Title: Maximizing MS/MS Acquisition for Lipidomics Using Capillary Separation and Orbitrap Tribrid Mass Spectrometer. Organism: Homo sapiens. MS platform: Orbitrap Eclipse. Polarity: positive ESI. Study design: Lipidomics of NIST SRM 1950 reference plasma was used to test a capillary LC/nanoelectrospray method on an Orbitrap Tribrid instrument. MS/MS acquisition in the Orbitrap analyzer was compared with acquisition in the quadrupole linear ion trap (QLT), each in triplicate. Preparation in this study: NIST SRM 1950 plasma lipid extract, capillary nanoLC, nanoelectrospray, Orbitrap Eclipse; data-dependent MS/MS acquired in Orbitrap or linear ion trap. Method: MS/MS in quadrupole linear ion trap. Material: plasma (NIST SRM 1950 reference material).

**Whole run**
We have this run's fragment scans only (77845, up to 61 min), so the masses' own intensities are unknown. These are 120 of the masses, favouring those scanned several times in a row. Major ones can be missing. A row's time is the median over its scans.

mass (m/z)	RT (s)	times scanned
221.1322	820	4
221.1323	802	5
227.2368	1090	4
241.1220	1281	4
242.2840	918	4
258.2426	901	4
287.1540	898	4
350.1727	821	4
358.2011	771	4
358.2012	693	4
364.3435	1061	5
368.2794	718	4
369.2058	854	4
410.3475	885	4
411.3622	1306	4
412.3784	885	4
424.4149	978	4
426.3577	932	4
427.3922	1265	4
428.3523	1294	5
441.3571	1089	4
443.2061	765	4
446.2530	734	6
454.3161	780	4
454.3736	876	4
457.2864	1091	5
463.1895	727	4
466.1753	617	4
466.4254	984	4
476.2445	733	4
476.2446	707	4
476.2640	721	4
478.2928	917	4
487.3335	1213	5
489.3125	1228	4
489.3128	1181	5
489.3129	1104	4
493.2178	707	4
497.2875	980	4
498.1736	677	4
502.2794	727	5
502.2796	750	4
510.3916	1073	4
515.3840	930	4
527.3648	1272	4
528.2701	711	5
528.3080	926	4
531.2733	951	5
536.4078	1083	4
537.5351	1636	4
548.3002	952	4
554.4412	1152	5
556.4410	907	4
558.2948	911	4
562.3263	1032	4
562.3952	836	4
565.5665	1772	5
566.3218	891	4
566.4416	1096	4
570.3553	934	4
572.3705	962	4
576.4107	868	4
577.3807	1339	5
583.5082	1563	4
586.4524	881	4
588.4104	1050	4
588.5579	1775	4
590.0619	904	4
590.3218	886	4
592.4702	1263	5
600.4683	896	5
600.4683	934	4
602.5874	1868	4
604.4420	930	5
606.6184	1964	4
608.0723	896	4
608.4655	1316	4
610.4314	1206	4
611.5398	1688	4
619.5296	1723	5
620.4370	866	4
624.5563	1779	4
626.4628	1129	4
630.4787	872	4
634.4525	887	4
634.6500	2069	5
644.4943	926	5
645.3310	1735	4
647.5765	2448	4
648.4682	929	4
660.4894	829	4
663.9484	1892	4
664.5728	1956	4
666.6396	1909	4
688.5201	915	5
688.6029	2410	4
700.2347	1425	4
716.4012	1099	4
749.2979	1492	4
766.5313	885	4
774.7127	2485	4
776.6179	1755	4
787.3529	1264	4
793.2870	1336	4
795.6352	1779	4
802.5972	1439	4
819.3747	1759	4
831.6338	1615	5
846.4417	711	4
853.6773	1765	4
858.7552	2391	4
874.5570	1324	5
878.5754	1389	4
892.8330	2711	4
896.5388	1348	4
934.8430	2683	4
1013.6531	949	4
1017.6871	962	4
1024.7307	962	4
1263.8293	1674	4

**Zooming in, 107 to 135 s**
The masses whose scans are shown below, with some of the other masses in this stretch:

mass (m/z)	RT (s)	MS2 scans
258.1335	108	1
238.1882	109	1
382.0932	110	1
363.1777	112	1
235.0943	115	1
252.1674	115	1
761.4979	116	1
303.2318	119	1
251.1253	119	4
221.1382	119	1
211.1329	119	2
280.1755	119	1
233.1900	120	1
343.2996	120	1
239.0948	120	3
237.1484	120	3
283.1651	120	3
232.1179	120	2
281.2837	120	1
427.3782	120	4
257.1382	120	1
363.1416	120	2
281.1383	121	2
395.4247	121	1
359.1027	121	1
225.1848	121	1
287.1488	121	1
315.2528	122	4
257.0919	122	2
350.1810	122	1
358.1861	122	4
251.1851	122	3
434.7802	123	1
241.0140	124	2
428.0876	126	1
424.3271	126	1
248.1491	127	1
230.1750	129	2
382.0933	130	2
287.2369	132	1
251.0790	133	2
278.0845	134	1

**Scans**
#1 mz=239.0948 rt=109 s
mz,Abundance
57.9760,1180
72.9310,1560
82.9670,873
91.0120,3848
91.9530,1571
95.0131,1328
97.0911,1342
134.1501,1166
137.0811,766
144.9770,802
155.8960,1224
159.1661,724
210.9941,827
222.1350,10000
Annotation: No confident match or formula.

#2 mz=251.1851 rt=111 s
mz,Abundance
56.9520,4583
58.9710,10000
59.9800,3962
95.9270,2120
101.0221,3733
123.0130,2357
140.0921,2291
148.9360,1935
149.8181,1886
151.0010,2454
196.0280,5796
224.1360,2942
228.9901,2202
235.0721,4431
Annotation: No confident match or formula.

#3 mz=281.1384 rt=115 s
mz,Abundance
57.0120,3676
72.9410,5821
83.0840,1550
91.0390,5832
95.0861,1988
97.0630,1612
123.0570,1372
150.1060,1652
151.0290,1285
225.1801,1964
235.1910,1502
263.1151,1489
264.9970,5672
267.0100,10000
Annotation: Tentative composition C15H21O5+.

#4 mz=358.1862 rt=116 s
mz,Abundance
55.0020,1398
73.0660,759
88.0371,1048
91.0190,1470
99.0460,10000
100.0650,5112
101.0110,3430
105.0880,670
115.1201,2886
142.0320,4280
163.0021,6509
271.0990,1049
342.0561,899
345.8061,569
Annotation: Tentative composition C17H28NO7+. A better scan would help confirm this. Much of the strong signal is not assigned to this ion.

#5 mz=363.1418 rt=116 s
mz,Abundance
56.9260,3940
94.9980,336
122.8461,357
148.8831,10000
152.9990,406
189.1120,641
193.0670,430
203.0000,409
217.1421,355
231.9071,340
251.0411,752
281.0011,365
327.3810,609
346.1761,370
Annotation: Tentative composition C17H24NaO7+. Another ion of the same compound would help confirm this. Much of the strong signal is not assigned to this ion.

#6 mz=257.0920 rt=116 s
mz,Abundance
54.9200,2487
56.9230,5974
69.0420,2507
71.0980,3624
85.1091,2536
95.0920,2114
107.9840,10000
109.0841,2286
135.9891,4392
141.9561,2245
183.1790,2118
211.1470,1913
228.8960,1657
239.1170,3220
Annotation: Tentative composition C14H13N2O3+.

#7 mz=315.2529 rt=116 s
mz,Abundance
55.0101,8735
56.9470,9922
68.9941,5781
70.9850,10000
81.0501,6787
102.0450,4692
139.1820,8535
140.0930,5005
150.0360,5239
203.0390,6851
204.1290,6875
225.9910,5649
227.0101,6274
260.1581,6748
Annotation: Tentative composition C18H35O4+. Much of the strong signal is not assigned to this ion.

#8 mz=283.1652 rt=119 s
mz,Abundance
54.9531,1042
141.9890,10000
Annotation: Tentative composition C14H23N2O4+. A better scan would help confirm this. Much of the strong signal is not assigned to this ion.

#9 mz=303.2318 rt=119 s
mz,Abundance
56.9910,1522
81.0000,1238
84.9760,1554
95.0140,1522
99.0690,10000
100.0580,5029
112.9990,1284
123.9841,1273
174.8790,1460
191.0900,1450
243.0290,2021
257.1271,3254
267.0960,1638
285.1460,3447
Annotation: Tentative composition C20H31O2+. Much of the strong signal is not assigned to this ion.

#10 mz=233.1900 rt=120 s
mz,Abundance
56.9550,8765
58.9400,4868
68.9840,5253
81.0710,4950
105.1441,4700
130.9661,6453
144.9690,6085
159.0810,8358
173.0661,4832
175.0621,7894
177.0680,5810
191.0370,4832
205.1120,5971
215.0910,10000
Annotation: Tentative composition C16H25O+.

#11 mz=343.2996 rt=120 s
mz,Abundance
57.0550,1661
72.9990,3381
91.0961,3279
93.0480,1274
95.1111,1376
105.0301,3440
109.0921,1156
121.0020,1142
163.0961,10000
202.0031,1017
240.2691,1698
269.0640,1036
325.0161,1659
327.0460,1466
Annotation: No annotation.

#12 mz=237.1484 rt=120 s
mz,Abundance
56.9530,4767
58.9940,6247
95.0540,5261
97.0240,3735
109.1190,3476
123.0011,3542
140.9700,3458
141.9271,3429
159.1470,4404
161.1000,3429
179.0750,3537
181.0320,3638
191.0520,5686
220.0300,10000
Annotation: Tentative composition C14H21O3+. A better scan would help confirm this. Much of the strong signal is not assigned to this ion.

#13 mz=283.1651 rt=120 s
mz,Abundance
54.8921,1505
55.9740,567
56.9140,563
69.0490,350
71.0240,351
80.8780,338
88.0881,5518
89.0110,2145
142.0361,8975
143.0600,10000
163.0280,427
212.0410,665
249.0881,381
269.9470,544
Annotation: Tentative composition C14H23N2O4+. A better scan would help confirm this.
Peaks: 142.0361 C5H6N2O3+•; 143.0600 C9H7N2+

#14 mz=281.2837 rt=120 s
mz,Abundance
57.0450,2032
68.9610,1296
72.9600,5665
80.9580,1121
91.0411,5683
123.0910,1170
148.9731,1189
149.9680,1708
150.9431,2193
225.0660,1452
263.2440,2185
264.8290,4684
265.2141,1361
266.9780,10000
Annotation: Unassigned.

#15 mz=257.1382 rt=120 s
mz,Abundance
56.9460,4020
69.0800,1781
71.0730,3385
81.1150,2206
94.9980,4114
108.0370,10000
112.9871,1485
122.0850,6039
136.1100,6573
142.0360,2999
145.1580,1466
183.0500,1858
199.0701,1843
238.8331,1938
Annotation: No annotation.

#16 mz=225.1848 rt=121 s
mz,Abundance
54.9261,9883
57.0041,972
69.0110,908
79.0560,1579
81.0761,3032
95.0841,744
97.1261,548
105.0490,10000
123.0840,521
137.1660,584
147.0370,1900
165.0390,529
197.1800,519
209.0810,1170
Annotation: The ion is C14H25O2+. A better scan would help confirm this.

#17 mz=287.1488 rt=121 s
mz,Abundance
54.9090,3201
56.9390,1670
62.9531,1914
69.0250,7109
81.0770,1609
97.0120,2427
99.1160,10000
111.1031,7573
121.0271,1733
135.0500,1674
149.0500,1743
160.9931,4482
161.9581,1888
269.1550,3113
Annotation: Tentative composition C14H23O6+. Much of the strong signal is not assigned to this ion.

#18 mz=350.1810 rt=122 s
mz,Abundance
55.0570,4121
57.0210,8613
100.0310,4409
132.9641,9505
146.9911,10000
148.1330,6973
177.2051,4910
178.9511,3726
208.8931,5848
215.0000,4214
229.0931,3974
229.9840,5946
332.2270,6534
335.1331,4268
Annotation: No annotation.

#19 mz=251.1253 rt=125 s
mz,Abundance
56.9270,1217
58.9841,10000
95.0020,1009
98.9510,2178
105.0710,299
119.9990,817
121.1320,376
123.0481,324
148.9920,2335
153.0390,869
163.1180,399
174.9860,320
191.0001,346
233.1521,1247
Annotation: Tentative composition C12H20NaO4+. Another ion of the same compound would help confirm this. Much of the strong signal is not assigned to this ion.

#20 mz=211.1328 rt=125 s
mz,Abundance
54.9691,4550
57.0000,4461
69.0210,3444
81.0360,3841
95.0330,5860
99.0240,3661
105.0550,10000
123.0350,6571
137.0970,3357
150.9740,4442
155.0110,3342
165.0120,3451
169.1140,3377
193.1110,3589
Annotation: The ion is C12H19O3+.

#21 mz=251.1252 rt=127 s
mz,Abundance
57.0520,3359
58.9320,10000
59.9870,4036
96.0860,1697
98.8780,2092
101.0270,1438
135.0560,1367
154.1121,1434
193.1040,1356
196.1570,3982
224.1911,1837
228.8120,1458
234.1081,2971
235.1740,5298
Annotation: Tentative composition C12H20NaO4+. Another ion of the same compound would help confirm this. Much of the strong signal is not assigned to this ion.

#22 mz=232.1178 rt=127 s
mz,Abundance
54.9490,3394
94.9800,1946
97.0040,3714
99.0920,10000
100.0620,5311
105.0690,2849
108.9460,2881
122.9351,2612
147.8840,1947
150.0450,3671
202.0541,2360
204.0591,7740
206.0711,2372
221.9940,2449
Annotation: Not annotated.

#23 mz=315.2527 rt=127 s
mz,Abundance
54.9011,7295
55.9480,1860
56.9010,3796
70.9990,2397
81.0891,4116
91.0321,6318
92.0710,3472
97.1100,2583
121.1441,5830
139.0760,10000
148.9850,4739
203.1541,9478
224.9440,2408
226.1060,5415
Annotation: No annotation.

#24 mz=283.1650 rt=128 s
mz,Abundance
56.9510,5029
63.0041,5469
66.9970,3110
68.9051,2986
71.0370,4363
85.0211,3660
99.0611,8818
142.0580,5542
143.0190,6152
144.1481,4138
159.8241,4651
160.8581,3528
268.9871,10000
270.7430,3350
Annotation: Tentative composition C14H23N2O4+. A better scan would help confirm this. Much of the strong signal is not assigned to this ion.

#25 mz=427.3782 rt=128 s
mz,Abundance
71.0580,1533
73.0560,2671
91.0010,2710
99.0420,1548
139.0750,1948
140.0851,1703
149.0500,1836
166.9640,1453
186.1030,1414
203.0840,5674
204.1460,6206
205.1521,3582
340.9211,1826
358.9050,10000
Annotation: The ion is C26H51O4+. A better scan would help confirm this. Much of the strong signal is not assigned to this ion.

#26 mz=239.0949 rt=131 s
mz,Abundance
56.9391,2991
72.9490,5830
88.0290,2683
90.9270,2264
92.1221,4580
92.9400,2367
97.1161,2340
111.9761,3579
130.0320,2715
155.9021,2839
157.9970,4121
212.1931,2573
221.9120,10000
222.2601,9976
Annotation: Unassigned.

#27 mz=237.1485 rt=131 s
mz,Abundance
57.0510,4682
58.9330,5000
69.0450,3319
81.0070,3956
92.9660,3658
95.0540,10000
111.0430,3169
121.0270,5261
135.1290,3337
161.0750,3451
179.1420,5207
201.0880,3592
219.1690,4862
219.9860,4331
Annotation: Tentative composition C14H21O3+. Much of the strong signal is not assigned to this ion.

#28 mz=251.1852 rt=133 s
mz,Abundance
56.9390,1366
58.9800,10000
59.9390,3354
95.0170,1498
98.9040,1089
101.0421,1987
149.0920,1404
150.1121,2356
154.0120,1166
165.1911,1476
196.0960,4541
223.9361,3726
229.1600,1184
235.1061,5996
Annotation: Unknown.

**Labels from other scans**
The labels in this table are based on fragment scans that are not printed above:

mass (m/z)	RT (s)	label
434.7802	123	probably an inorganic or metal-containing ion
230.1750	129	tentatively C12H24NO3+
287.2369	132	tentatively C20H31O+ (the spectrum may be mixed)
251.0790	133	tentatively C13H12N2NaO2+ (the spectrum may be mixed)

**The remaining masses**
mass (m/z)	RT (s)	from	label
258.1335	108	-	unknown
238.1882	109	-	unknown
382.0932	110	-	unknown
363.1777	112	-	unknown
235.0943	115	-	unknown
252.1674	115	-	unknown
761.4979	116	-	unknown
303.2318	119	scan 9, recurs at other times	tentatively C20H31O2+ (the spectrum may be mixed) (perhaps background, or a peak's tail)
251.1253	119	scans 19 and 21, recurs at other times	tentatively C12H20NaO4+ (the spectrum may be mixed) (perhaps background, or a peak's tail)
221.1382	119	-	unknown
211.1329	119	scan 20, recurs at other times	probably C12H19O3+ (perhaps background, or a peak's tail)
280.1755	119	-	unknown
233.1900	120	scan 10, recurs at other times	tentatively C16H25O+ (perhaps background, or a peak's tail)
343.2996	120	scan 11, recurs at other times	unknown (perhaps background, or a peak's tail)
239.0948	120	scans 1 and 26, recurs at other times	unknown (perhaps background, or a peak's tail)
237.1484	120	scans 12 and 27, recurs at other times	tentatively C14H21O3+ (the spectrum may be mixed) (perhaps background, or a peak's tail)
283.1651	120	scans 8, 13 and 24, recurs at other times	tentatively C14H23N2O4+ (the spectrum may be mixed) (perhaps background, or a peak's tail)
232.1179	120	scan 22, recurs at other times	unknown (perhaps background, or a peak's tail)
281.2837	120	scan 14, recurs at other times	unknown (perhaps background, or a peak's tail)
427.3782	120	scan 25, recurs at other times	probably C26H51O4+ (the spectrum may be mixed) (perhaps background, or a peak's tail)
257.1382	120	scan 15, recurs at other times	unknown (perhaps background, or a peak's tail)
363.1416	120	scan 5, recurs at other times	tentatively C17H24NaO7+ (the spectrum may be mixed) (perhaps background, or a peak's tail)
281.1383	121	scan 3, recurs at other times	tentatively C15H21O5+ (perhaps background, or a peak's tail)
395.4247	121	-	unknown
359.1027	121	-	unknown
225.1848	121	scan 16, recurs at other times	probably C14H25O2+ (perhaps background, or a peak's tail)
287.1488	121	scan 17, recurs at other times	tentatively C14H23O6+ (the spectrum may be mixed) (perhaps background, or a peak's tail)
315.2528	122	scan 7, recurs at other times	tentatively C18H35O4+ (the spectrum may be mixed) (perhaps background, or a peak's tail)
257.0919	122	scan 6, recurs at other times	tentatively C14H13N2O3+ (perhaps background, or a peak's tail)
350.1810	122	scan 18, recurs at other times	unknown (perhaps background, or a peak's tail)
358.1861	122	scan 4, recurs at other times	tentatively C17H28NO7+ (the spectrum may be mixed) (perhaps background, or a peak's tail)
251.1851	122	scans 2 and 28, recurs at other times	unknown (perhaps background, or a peak's tail)
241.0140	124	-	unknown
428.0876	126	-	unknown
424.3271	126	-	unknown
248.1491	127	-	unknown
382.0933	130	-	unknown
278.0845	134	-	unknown